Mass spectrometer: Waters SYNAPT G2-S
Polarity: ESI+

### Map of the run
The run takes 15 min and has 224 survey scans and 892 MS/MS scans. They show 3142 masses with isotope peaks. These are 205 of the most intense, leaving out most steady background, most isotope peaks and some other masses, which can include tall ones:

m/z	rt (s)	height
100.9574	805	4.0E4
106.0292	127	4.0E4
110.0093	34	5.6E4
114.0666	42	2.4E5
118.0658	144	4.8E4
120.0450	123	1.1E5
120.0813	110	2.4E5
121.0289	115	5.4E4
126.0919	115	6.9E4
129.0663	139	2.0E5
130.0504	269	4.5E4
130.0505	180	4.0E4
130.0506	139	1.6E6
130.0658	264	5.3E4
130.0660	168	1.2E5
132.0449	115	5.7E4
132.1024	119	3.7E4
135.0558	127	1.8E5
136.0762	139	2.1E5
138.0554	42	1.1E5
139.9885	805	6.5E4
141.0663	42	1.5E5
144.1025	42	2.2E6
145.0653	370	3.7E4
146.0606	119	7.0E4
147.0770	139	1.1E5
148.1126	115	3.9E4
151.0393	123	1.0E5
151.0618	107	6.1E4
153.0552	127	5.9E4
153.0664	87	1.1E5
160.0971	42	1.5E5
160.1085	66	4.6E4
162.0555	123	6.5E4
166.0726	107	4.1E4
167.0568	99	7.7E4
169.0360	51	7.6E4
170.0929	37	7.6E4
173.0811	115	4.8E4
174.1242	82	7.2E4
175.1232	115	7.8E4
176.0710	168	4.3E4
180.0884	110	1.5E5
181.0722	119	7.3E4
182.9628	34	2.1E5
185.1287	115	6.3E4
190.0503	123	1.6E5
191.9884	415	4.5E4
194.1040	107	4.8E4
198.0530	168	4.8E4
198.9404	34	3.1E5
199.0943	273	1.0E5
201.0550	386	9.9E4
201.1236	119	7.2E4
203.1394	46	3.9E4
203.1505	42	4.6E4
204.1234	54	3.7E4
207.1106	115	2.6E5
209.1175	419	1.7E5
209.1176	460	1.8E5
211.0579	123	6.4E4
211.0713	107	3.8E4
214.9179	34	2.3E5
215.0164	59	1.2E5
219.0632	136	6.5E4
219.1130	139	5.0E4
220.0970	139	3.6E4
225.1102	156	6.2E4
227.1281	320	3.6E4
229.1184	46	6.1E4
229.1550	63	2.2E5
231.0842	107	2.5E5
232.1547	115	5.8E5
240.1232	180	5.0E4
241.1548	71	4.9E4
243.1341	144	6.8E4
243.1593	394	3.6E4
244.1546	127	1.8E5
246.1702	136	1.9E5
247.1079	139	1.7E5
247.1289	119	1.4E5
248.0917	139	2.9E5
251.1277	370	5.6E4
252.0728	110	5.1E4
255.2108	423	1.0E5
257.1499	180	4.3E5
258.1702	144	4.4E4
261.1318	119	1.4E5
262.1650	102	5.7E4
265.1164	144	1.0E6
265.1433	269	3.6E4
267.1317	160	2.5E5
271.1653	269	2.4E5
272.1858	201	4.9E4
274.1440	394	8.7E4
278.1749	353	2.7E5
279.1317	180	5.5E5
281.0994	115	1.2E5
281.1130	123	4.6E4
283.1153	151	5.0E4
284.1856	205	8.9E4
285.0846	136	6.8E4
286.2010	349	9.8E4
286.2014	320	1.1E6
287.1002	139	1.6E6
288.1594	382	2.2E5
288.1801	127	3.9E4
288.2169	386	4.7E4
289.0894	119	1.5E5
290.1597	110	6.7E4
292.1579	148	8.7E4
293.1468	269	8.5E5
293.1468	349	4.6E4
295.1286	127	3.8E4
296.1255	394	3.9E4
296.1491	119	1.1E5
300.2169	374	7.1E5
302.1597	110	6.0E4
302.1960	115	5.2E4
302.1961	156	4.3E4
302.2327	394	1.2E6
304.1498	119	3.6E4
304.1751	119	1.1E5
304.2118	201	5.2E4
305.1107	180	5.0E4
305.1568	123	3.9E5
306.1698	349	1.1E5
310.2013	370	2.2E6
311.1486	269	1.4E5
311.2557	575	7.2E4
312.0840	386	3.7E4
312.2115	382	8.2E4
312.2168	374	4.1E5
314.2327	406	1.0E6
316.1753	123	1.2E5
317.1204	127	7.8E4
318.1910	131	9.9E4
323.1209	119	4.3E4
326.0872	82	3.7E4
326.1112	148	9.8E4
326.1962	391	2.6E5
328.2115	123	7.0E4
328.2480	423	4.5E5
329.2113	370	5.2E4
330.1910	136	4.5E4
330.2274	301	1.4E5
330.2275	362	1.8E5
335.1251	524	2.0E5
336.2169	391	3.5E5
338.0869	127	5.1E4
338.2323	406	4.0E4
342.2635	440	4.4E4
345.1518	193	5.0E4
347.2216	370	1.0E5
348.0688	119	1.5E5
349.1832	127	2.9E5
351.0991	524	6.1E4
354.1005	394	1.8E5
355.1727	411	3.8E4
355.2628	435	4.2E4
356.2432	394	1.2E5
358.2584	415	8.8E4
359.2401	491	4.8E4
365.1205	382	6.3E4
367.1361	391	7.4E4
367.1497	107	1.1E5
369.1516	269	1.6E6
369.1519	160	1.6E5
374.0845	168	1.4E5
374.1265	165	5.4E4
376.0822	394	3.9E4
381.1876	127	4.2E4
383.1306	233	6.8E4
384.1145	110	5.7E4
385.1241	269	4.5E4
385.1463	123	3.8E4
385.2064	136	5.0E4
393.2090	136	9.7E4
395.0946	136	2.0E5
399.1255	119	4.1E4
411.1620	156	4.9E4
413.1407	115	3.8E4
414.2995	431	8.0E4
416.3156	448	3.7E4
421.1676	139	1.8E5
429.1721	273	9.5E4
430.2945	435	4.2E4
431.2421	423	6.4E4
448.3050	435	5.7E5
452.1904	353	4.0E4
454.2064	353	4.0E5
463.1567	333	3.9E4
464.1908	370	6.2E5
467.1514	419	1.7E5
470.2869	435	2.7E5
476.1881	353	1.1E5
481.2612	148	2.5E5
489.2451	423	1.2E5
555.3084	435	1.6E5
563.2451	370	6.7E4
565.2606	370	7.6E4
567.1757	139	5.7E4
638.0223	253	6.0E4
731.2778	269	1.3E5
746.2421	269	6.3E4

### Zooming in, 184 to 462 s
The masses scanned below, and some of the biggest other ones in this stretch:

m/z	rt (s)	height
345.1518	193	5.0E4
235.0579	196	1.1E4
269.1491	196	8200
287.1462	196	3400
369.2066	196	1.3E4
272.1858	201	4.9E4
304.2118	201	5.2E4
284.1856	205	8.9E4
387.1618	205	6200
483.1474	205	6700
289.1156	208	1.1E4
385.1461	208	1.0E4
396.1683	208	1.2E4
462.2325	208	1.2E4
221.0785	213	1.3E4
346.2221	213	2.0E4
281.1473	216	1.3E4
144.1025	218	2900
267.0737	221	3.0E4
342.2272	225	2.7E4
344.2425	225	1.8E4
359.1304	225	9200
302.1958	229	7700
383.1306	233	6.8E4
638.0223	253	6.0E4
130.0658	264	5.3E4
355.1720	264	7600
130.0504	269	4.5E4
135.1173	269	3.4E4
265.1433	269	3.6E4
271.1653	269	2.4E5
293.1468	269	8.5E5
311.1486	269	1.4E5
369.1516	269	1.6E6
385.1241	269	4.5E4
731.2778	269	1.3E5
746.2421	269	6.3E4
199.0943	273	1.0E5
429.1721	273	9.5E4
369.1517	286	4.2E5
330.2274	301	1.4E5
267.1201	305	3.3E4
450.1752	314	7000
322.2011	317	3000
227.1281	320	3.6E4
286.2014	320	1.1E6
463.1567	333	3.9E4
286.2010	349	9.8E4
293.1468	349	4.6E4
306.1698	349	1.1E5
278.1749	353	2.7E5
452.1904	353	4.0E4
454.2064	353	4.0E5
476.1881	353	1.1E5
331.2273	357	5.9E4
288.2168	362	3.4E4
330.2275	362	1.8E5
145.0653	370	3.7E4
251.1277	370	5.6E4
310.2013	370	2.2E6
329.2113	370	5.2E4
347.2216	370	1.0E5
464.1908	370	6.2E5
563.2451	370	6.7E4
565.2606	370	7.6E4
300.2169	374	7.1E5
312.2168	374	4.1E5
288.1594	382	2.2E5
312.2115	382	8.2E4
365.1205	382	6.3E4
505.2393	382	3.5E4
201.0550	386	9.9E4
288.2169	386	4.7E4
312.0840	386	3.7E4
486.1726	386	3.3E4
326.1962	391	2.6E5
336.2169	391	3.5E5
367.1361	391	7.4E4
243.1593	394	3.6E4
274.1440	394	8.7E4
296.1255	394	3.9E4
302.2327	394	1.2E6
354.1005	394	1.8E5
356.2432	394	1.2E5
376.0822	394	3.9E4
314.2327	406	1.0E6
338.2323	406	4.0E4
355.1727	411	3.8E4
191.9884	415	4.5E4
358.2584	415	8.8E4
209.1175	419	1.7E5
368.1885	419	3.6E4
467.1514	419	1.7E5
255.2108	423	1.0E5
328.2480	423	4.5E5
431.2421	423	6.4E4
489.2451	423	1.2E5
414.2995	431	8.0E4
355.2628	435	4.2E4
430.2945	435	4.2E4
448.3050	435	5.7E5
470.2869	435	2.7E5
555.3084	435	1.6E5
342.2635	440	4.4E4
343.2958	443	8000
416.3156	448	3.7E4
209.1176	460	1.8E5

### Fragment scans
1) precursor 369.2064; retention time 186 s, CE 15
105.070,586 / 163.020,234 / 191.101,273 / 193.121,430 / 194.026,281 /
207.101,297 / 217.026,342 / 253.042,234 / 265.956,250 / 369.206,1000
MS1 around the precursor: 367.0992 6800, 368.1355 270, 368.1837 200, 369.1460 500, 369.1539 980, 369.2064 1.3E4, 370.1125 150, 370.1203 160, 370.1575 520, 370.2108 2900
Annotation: Tentative composition C23H29O4+. Some main peaks are unassigned, so the spectrum may be mixed.

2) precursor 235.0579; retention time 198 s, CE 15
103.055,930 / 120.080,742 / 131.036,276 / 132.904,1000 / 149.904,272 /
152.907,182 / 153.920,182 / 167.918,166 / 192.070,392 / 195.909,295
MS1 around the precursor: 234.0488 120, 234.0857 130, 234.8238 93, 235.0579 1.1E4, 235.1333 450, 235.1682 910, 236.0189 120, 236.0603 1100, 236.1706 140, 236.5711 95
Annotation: Small ions: 103.055 C8H7+.

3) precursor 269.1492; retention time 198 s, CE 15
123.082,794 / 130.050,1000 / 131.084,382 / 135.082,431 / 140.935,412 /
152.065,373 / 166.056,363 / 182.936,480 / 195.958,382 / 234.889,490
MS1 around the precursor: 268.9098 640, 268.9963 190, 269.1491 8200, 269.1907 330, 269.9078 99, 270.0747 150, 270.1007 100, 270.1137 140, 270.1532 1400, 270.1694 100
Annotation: Small ions: 130.050 C5H8NO3+.

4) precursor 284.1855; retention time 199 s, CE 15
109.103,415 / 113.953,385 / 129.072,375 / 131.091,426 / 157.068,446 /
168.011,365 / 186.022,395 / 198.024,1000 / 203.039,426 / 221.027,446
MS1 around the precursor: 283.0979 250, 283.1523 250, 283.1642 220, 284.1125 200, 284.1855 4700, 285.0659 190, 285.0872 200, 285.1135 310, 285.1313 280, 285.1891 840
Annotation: Tentative composition C15H26NO4+. A better scan would help confirm this. Some main peaks are unassigned, so the spectrum may be mixed.

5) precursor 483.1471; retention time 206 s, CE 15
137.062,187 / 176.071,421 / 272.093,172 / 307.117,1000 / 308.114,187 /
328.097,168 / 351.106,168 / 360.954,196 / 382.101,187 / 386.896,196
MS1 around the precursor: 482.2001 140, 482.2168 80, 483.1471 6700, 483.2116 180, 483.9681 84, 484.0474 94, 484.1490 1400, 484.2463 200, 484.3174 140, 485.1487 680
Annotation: Tentative composition C20H28NaO12+. A better scan would help confirm this. Some main peaks are unassigned, so the spectrum may be mixed.

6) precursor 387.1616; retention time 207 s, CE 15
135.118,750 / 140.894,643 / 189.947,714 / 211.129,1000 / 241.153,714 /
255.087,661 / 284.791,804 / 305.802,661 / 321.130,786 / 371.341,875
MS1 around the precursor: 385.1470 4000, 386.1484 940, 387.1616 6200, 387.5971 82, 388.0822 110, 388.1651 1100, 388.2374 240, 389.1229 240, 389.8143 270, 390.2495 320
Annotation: Composition C16H28NaO9+; not identified further. A better scan would help confirm this. Some main peaks are unassigned, so the spectrum may be mixed.

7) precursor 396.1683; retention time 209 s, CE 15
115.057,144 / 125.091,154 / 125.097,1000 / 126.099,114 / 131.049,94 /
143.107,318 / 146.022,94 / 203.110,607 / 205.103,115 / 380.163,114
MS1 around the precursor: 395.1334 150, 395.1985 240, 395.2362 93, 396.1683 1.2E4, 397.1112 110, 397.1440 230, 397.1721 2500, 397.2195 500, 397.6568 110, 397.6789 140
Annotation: Tentative composition C16H30NO8S+. A better scan would help confirm this. (p = 0.76).
Peaks:
  m/z 115.057 C6H11S+
  m/z 125.097 C8H13O+
  m/z 131.049 C9H7O+
  m/z 143.107 C8H15O2+
  m/z 203.110 C10H19O2S+
  m/z 205.103 C16H13+

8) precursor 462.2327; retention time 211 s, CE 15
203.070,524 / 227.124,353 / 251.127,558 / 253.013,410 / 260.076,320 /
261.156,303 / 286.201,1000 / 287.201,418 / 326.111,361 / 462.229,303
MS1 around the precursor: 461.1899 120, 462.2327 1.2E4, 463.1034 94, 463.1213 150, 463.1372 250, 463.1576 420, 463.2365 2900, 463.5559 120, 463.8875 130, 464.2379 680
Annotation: Mass differences fit C6H8O6 to 286.201.

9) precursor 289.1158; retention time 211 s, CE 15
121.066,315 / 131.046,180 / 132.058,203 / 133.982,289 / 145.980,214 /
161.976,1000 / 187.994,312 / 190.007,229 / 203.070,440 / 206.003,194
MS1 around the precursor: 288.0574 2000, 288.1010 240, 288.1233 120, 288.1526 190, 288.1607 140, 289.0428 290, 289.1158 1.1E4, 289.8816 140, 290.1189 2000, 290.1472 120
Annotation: Small ions: 121.066 C8H9O+.

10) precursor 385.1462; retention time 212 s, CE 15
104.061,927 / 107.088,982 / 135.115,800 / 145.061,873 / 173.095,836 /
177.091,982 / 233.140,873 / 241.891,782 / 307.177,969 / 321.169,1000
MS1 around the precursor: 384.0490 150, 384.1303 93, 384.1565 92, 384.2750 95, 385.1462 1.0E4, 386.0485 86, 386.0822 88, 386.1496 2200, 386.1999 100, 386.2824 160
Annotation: Composition C16H26NaO9+; not identified further. A better scan would help confirm this.

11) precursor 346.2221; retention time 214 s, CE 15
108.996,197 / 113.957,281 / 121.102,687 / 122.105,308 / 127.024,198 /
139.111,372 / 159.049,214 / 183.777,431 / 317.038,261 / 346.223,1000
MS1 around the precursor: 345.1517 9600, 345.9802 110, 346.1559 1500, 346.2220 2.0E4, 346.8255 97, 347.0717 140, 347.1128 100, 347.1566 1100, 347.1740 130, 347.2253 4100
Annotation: Small ions: 121.102 C9H13+.

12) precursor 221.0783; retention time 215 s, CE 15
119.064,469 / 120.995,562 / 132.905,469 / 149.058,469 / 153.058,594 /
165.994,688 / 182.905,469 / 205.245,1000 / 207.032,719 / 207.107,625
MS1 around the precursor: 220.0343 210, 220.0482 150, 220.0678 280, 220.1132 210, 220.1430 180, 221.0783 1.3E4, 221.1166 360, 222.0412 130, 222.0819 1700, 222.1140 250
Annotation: Tentative composition C10H14NaO4+. This ion alone may not settle the call. Some main peaks are unassigned, so the spectrum may be mixed.

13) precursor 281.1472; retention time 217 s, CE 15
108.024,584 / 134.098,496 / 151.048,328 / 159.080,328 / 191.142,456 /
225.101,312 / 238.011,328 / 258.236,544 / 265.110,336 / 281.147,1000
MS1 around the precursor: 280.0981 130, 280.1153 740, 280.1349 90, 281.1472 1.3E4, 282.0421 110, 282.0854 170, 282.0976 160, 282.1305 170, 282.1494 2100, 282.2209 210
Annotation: Tentative composition C12H22N2NaO4+. This ion alone may not settle the call. Some main peaks are unassigned, so the spectrum may be mixed.

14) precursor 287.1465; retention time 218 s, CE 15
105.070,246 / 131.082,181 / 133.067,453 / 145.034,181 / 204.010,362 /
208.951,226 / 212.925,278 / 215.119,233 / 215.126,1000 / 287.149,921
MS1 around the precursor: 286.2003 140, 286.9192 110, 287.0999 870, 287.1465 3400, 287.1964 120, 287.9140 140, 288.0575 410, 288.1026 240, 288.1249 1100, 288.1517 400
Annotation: Tentative composition C14H23O6+. This spectrum alone may not be enough to confirm it. Some main peaks are unassigned, so the spectrum may be mixed.

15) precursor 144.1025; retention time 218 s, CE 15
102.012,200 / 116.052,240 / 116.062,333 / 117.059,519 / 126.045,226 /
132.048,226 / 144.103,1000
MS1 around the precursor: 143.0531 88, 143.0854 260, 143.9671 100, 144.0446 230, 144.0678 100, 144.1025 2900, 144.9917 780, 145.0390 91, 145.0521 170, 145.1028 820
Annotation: Tentative composition C7H14NO2+. A better scan would help confirm this. Some main peaks are unassigned, so the spectrum may be mixed.

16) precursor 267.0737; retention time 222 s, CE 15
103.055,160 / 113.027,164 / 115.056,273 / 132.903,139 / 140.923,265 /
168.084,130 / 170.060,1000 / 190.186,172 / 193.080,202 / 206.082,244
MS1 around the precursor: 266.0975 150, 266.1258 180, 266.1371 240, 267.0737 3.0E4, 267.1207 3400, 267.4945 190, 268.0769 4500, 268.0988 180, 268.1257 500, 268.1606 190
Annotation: Tentative composition C13H12N2NaO3+. A better scan would help confirm this. Some main peaks are unassigned, so the spectrum may be mixed.

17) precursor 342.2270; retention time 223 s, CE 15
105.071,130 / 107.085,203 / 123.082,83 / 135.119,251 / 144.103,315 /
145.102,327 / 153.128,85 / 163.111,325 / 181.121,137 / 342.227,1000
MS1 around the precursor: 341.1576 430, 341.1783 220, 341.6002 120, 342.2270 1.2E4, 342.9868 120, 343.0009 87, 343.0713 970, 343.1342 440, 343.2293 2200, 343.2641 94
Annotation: A weak lead: CAR 11:2;O, C18H31NO5, [M+H]+. (p = 0.55).
Peaks:
  m/z 105.071 C8H9+
  m/z 107.085 C8H11+
  m/z 123.082 C8H11O+
  m/z 144.103 C7H14NO2+
  m/z 145.102 C11H13+
  m/z 153.128 C10H17O+
  m/z 163.111 C11H15O+
  m/z 342.227 C18H32NO5+ (precursor)

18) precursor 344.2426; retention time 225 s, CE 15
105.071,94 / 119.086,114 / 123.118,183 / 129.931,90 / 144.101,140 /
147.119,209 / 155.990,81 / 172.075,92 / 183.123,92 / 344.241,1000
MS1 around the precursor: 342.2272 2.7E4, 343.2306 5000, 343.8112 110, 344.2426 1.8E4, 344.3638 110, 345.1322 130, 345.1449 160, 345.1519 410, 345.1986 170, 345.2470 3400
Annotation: Small ions: 123.118 C9H15+, 119.086 C9H11+, 105.071 C8H9+.

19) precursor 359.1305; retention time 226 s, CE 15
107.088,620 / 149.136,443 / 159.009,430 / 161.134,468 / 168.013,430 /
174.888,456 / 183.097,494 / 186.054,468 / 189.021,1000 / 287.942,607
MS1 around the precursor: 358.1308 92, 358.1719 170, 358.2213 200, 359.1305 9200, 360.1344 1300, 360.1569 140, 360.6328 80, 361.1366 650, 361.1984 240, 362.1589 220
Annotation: Mass differences fit C6H8O6 to 183.097. Small ions: 161.134 C12H17+.

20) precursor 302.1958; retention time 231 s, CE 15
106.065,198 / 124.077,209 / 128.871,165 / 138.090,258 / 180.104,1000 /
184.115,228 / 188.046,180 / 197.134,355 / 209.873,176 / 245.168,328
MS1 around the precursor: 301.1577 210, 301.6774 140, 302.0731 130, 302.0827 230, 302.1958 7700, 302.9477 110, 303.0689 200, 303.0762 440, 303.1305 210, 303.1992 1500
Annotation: Tentative composition C15H28NO5+. This ion alone may not settle the call. Some main peaks are unassigned, so the spectrum may be mixed.

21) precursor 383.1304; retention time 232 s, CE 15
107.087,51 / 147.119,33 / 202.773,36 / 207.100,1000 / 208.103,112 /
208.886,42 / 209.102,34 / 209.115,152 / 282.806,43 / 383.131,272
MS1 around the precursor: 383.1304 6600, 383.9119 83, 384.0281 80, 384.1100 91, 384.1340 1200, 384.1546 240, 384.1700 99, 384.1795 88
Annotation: Likely formula C16H24O9 ([M+Na]+, ion C16H24NaO9+). A better scan would help confirm this. (p = 0.71).
Peaks:
  m/z 107.087 C8H11+
  m/z 207.100 C10H16NaO3+
  m/z 209.115 C10H18NaO3+
  m/z 383.131 C16H24NaO9+ (precursor)

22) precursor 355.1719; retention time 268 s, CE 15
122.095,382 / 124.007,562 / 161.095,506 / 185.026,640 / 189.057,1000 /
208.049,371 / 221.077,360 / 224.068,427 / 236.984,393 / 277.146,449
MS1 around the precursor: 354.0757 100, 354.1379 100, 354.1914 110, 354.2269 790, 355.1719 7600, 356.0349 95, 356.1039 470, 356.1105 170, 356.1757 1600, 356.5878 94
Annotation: Not annotated.

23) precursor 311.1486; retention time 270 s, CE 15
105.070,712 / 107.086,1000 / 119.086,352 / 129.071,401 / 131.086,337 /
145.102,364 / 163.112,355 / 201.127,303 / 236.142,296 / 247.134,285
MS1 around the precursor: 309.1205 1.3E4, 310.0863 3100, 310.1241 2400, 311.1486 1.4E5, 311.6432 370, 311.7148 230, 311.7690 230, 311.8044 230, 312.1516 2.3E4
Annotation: Likely formula C16H22O6 ([M+H]+, ion C16H23O6+). (p = 0.88).
Peaks:
  m/z 105.070 C8H9+
  m/z 107.086 C8H11+
  m/z 119.086 C9H11+
  m/z 129.071 C10H9+
  m/z 131.086 C10H11+
  m/z 145.102 C11H13+
  m/z 163.112 C11H15O+
  m/z 201.127 C14H17O+
  m/z 247.134 C15H19O3+

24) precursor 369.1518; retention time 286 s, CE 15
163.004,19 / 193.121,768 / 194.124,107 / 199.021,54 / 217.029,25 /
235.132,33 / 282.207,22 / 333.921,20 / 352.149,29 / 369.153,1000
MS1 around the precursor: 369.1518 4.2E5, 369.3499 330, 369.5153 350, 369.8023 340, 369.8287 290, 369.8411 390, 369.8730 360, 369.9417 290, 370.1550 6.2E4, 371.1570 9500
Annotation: Likely formula C16H26O8 ([M+Na]+, ion C16H26NaO8+). (p = 0.90).
Peaks:
  m/z 193.121 C10H18NaO2+
  m/z 199.021 C6H8NaO6+
  m/z 369.153 C16H26NaO8+ (precursor)

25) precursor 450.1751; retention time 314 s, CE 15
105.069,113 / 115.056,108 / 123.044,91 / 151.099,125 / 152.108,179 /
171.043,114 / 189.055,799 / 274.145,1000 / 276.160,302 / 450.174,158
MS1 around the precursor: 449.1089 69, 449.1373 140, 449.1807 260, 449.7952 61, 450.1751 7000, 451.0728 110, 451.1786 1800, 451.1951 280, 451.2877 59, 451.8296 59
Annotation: Likely formula C22H27NO9 ([M+H]+, ion C22H28NO9+). (p = 0.94). Likely class: Organooxygen compounds.
Candidates for C22H27NO9 [M+H]+, with the chance of each:
  O=C(O)C1OC(Oc2cc(C=CC=CC(=O)N3CCCCC3)ccc2O)C(O)C(O)C1O: 0.17
  O=C(O)C1OC(Oc2ccc(C=CC=CC(=O)N3CCCCC3)cc2O)C(O)C(O)C1O (in silico): 0.06
  not listed: 0.77
Peaks:
  m/z 105.069 C8H9+
  m/z 115.056 C9H7+
  m/z 123.044 C7H7O2+
  m/z 152.108 C9H14NO+
  m/z 171.043 C11H7O2+
  m/z 189.055 C11H9O3+
  m/z 274.145 C16H20NO3+
  m/z 276.160 C16H22NO3+
  m/z 450.174 C22H28NO9+ (precursor)

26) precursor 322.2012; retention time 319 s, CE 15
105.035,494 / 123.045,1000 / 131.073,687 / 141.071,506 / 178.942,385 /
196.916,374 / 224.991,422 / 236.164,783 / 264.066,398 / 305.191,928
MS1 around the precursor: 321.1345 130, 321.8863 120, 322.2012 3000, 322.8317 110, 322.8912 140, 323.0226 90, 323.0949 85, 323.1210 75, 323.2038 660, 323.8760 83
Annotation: No confident match or formula.

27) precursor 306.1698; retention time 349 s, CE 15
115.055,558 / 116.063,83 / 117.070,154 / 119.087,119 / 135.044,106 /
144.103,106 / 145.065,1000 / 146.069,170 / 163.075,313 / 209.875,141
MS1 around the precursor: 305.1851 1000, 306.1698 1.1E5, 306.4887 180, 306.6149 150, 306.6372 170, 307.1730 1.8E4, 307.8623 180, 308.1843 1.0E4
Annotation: Composition C17H24NO4+; not identified further. (p = 0.99).
Peaks:
  m/z 115.055 C9H7+
  m/z 117.070 C9H9+
  m/z 119.087 C9H11+
  m/z 135.044 C8H7O2+
  m/z 144.103 C7H14NO2+
  m/z 145.065 C10H9O+
  m/z 163.075 C10H11O2+

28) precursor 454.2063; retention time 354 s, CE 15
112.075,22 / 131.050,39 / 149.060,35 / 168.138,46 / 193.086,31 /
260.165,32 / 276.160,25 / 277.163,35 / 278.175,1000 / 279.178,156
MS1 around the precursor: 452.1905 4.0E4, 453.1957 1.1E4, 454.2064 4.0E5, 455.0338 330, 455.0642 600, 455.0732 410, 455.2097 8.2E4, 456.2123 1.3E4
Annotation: Likely formula C22H31NO9 ([M+H]+, ion C22H32NO9+). (p = 0.96). Likely class: Organooxygen compounds.
Candidates for C22H31NO9 [M+H]+, with the chance of each:
  O=C(O)C1OC(Oc2cc(CCCCC(=O)N3CCCCC3)ccc2O)C(O)C(O)C1O (in silico): 0.08
  O=C(O)C1OC(Oc2ccc(CCCCC(=O)N3CCCCC3)cc2O)C(O)C(O)C1O (in silico): 0.08
  not listed: 0.84
Peaks:
  m/z 168.138 C10H18NO+
  m/z 278.175 C16H24NO3+

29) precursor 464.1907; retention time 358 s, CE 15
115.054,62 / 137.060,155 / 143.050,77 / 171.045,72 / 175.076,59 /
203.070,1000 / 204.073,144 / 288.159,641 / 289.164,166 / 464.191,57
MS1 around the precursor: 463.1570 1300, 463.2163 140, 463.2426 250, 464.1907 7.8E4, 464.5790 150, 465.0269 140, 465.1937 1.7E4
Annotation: Likely formula C23H29NO9 ([M+H]+, ion C23H30NO9+). (p = 0.95).
Candidates for C23H29NO9 [M+H]+, with the chance of each:
  COc1cc(C=CC=CC(=O)N2CCCCC2)ccc1OC1OC(C(=O)O)C(O)C(O)C1O (in silico): 0.21
  COc1ccc(C=CC=CC(=O)N2CCCCC2)cc1OC1OC(C(=O)O)C(O)C(O)C1O (in silico): 0.03
  not listed: 0.76
Peaks:
  m/z 115.054 C9H7+
  m/z 137.060 C8H9O2+
  m/z 143.050 C10H7O+
  m/z 171.045 C11H7O2+
  m/z 175.076 C11H11O2+
  m/z 203.070 C12H11O3+
  m/z 288.159 C17H22NO3+
  m/z 464.191 C23H30NO9+ (precursor)

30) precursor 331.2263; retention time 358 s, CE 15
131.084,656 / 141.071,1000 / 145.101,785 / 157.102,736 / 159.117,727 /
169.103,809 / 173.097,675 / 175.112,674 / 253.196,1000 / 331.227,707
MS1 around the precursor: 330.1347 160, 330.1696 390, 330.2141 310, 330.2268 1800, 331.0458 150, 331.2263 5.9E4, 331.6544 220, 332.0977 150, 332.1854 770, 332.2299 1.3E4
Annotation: Composition C21H31O3+; not identified further. (p = 1.00).
Peaks:
  m/z 131.084 C10H11+
  m/z 141.071 C11H9+
  m/z 145.101 C11H13+
  m/z 157.102 C12H13+
  m/z 159.117 C12H15+
  m/z 169.103 C13H13+
  m/z 173.097 C12H13O+
  m/z 175.112 C12H15O+
  m/z 253.196 C19H25+
  m/z 331.227 C21H31O3+ (precursor)

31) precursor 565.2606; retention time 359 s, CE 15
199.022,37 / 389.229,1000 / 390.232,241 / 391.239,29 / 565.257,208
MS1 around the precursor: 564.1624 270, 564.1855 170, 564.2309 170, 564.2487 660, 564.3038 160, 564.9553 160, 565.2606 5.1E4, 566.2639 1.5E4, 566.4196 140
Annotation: Likely formula C27H42O11 ([M+Na]+, ion C27H42NaO11+). (p = 0.99).
Candidates for C27H42O11 [M+Na]+, with the chance of each:
  Cortolone-3-glucuronide, CC12CC(OC3OC(C(=O)O)C(O)C(O)C3O)CCC1CCC1C2C(=O)CC2(C)C1CCC2(O)C(O)CO: 0.21
  CC12CCC(O)CC1CCC1C2C(O)CC2(C)C1CCC2(O)C(=O)COC1OC(C(=O)O)C(O)C(O)C1O: 0.11
  CC12CCC(OC3OC(C(=O)O)C(O)C(O)C3O)CC1CCC1C2C(O)CC2(C)C1CCC2(O)C(=O)CO: 0.08
  CC12CC(=O)C(OC3OC(C(=O)O)C(O)C(O)C3O)CC1CCC1C2C(O)CC2(C)C1CCC2(O)CCO: 0.05
  not listed: 0.55
Peaks:
  m/z 389.229 C21H34NaO5+
  m/z 565.257 C27H42NaO11+ (precursor)

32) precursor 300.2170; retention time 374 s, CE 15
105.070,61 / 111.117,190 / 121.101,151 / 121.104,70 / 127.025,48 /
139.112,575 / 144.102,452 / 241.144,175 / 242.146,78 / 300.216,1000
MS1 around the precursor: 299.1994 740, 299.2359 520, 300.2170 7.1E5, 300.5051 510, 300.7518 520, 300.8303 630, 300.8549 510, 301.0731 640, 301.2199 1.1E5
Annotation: Composition C16H30NO4+; not identified further. (p = 1.00).
Peaks:
  m/z 105.070 C8H9+
  m/z 111.117 C8H15+
  m/z 121.101 C9H13+
  m/z 139.112 C9H15O+
  m/z 144.102 C7H14NO2+
  m/z 241.144 C13H21O4+
  m/z 300.216 C16H30NO4+ (precursor)

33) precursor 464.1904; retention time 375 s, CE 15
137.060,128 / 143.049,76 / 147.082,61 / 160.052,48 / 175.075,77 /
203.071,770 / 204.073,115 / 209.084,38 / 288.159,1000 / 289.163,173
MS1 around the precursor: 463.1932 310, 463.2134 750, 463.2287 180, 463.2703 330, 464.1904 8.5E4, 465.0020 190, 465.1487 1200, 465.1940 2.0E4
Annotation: Likely formula C23H29NO9 ([M+H]+, ion C23H30NO9+). (p = 0.96).
Candidates for C23H29NO9 [M+H]+, with the chance of each:
  COc1cc(C=CC=CC(=O)N2CCCCC2)ccc1OC1OC(C(=O)O)C(O)C(O)C1O (in silico): 0.21
  COc1ccc(C=CC=CC(=O)N2CCCCC2)cc1OC1OC(C(=O)O)C(O)C(O)C1O (in silico): 0.03
  not listed: 0.76
Peaks:
  m/z 137.060 C8H9O2+
  m/z 143.049 C10H7O+
  m/z 147.082 C10H11O+
  m/z 175.075 C11H11O2+
  m/z 203.071 C12H11O3+
  m/z 288.159 C17H22NO3+

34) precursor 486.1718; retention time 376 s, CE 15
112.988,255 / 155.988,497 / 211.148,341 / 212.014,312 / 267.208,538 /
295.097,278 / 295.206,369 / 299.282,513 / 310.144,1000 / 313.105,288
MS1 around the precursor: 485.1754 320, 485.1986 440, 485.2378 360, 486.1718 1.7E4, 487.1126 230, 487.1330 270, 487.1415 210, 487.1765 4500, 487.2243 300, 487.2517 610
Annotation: Likely formula C23H29NO9 ([M+Na]+, ion C23H29NNaO9+). This ion alone may not settle the call. (p = 0.92).
Peaks:
  m/z 112.988 C4HO4+
  m/z 295.097 C18H15O4+
  m/z 295.206 C21H27O+

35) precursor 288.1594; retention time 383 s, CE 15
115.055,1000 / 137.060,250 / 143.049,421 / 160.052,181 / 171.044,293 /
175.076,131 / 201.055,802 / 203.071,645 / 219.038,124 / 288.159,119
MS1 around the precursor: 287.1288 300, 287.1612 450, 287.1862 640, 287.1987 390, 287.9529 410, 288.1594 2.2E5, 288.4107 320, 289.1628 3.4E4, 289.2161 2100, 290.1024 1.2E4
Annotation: Composition C17H22NO3+; not identified further. (p = 0.97).
Peaks:
  m/z 115.055 C9H7+
  m/z 137.060 C8H9O2+
  m/z 143.049 C10H7O+
  m/z 171.044 C11H7O2+
  m/z 175.076 C11H11O2+
  m/z 201.055 C12H9O3+
  m/z 203.071 C12H11O3+
  m/z 288.159 C17H22NO3+ (precursor)

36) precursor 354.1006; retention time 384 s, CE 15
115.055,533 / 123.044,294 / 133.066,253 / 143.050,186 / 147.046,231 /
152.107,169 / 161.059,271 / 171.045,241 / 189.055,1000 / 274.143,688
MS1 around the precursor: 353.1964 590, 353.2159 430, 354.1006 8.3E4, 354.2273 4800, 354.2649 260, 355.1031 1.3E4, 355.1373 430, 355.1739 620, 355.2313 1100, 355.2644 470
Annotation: Likely formula C16H19NO6S ([M+H]+, ion C16H20NO6S+). (p = 0.96).
Candidates for C16H19NO6S [M+H]+, with the chance of each:
  O=C(C=CC=Cc1ccc(O)c(OS(=O)(=O)O)c1)N1CCCCC1 (in silico): 0.08
  O=C(C=CC=Cc1ccc(OS(=O)(=O)O)c(O)c1)N1CCCCC1 (in silico): 0.07
  not listed: 0.85
Peaks:
  m/z 115.055 C9H7+
  m/z 123.044 C7H7O2+
  m/z 133.066 C9H9O+
  m/z 143.050 C10H7O+
  m/z 152.107 C9H14NO+
  m/z 161.059 C10H9O2+
  m/z 171.045 C11H7O2+
  m/z 189.055 C11H9O3+
  m/z 274.143 C16H20NO3+

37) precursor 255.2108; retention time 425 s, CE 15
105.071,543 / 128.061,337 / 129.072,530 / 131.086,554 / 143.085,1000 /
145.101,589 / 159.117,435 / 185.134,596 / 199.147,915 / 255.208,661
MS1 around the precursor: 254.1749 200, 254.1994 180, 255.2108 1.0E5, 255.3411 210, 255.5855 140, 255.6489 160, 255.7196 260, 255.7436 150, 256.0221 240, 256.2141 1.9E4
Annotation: Composition C19H27+; not identified further. (p = 0.97).
Peaks:
  m/z 105.071 C8H9+
  m/z 131.086 C10H11+
  m/z 143.085 C11H11+
  m/z 145.101 C11H13+
  m/z 159.117 C12H15+
  m/z 185.134 C14H17+
  m/z 199.147 C15H19+
  m/z 255.208 C19H27+ (precursor)

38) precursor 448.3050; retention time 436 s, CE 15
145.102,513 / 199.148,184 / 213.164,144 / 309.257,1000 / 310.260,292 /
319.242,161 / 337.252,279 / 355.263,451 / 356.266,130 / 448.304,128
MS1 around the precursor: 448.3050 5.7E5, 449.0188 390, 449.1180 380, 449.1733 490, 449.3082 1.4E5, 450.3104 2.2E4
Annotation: Composition C26H42NO5+; not identified further. (p = 1.00). Likely class: Steroids and steroid derivatives.
Peaks:
  m/z 145.102 C11H13+
  m/z 199.148 C15H19+
  m/z 213.164 C16H21+
  m/z 309.257 C23H33+
  m/z 319.242 C24H31+
  m/z 337.252 C24H33O+
  m/z 355.263 C24H35O2+
  m/z 448.304 C26H42NO5+ (precursor)

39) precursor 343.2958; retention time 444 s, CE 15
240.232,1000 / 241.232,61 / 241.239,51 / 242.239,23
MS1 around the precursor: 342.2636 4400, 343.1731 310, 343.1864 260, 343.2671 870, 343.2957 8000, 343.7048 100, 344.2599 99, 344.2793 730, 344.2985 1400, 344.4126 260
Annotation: Composition C19H39N2O3+; not identified further. (p = 1.00).
Peaks:
  m/z 240.232 C15H30NO+

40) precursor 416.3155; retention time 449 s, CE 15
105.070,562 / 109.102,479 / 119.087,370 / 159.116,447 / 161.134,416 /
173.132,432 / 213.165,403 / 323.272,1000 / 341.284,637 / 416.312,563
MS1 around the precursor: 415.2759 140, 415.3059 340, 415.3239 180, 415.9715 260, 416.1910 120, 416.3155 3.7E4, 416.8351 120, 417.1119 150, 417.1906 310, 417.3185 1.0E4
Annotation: Composition C26H42NO3+; not identified further. (p = 1.00). Likely class: Steroids and steroid derivatives.
Peaks:
  m/z 105.070 C8H9+
  m/z 109.102 C8H13+
  m/z 119.087 C9H11+
  m/z 159.116 C12H15+
  m/z 161.134 C12H17+
  m/z 173.132 C13H17+
  m/z 213.165 C16H21+
  m/z 323.272 C24H35+
  m/z 341.284 C24H37O+
  m/z 416.312 C26H42NO3+ (precursor)

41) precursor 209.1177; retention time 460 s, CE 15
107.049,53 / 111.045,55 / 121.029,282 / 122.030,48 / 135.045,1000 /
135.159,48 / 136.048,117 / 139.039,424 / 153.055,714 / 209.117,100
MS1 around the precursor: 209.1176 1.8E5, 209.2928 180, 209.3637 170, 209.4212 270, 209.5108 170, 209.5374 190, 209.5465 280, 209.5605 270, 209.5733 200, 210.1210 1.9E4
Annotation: Composition C12H17O3+; not identified further. (p = 1.00).
Peaks:
  m/z 107.049 C7H7O+
  m/z 111.045 C6H7O2+
  m/z 121.029 C7H5O2+
  m/z 135.045 C8H7O2+
  m/z 139.039 C7H7O3+
  m/z 153.055 C8H9O3+
  m/z 209.117 C12H17O3+ (precursor)

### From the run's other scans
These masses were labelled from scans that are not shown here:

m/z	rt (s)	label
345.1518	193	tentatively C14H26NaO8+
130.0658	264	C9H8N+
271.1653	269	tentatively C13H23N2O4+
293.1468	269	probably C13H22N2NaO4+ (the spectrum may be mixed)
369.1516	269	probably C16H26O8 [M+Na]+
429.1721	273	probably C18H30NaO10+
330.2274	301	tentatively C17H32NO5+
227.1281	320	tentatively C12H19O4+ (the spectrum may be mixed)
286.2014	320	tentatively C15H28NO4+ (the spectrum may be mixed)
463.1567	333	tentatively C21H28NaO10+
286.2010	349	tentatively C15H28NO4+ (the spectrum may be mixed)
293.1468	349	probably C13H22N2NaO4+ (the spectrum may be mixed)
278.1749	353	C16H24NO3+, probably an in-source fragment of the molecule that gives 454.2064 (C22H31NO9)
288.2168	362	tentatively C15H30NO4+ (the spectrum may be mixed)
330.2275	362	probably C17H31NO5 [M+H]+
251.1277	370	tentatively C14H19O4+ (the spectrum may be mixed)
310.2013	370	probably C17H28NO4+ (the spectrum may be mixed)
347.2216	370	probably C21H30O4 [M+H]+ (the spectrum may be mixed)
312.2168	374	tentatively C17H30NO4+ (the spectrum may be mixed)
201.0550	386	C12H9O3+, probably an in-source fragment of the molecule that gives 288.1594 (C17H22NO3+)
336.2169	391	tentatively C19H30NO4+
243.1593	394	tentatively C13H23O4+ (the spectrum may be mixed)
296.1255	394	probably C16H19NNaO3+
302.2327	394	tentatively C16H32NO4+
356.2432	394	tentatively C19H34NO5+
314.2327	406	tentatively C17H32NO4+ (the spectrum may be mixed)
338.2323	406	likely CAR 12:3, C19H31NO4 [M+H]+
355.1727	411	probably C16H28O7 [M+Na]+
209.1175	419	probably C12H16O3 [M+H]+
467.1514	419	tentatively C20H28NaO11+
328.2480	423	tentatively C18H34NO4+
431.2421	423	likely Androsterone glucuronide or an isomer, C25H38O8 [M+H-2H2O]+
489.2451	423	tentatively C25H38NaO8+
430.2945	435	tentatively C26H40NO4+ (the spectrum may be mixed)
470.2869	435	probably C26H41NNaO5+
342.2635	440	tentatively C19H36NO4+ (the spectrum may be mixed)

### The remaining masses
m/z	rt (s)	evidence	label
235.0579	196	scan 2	not assigned
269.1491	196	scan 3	not assigned
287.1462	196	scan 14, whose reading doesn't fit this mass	not assigned
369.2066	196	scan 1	tentatively C23H29O4+ (the spectrum may be mixed)
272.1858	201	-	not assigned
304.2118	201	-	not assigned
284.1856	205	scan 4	tentatively C15H26NO4+ (the spectrum may be mixed)
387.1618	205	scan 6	probably C16H28NaO9+ (the spectrum may be mixed)
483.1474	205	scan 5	tentatively C20H28NaO12+ (the spectrum may be mixed)
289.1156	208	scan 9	not assigned
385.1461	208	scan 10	probably C16H26NaO9+
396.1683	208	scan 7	tentatively C16H30NO8S+
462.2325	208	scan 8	not assigned
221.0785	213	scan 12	tentatively C10H14NaO4+ (the spectrum may be mixed)
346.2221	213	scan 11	not assigned
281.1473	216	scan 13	tentatively C12H22N2NaO4+ (the spectrum may be mixed)
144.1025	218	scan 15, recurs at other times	tentatively C7H14NO2+ (the spectrum may be mixed) (perhaps background, or a peak's tail)
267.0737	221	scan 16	tentatively C13H12N2NaO3+ (the spectrum may be mixed)
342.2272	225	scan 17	tentatively CAR 11:2;O, C18H31NO5 [M+H]+
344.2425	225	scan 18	not assigned
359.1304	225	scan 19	not assigned
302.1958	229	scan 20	tentatively C15H28NO5+ (the spectrum may be mixed)
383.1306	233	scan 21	probably C16H24O9 [M+Na]+
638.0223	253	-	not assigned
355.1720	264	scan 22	not assigned
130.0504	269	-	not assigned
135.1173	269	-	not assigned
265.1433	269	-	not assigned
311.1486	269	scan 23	probably C16H22O6 [M+H]+
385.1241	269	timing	probably [M+K]+ of the molecule that gives 369.1516 (C16H26O8)
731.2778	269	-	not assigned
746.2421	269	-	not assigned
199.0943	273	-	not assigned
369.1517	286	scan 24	probably C16H26O8 [M+Na]+
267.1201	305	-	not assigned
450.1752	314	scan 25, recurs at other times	probably C22H27NO9 [M+H]+ (perhaps background, or a peak's tail)
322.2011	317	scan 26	not assigned
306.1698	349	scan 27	C17H24NO4+
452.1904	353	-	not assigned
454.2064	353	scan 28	probably C22H31NO9 [M+H]+
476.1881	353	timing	probably [M+Na]+ of the molecule that gives 454.2064 (C22H31NO9)
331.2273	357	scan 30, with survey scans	probably an isotope peak of 330.2275, and not the ion that its scan alone suggests
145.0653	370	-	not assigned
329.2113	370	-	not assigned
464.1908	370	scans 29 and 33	probably C23H29NO9 [M+H]+
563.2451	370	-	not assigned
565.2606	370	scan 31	probably C27H42O11 [M+Na]+
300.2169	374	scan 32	C16H30NO4+
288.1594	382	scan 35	C17H22NO3+
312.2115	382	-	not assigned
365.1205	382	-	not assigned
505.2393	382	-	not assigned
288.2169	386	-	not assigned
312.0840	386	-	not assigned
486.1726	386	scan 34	probably C23H29NO9 [M+Na]+
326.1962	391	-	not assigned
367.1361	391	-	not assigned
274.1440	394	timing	probably an in-source fragment of the molecule that gives 354.1005 (C16H19NO6S)
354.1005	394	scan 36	probably C16H19NO6S [M+H]+
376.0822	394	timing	probably [M+Na]+ of the molecule that gives 354.1005 (C16H19NO6S)
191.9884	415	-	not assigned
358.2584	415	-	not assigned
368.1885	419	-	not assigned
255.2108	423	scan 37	C19H27+
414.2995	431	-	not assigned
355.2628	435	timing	probably an in-source fragment of the molecule that gives 448.3050 (C26H42NO5+)
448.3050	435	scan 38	C26H42NO5+
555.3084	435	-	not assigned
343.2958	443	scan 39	C19H39N2O3+
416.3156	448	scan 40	C26H42NO3+
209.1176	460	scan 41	C12H17O3+

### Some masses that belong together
- At 269 s, 2 masses probably come from one molecule, C16H26O8: 369.1516 [M+Na]+ and 385.1241 [M+K]+.
- At 353 s, 3 masses probably come from one molecule, C22H31NO9: 454.2064 [M+H]+, 476.1881 [M+Na]+ and 278.1749 fragment.
- At 394 s, 3 masses probably come from one molecule, C16H19NO6S: 354.1005 [M+H]+, 376.0822 [M+Na]+ and 274.1440 fragment.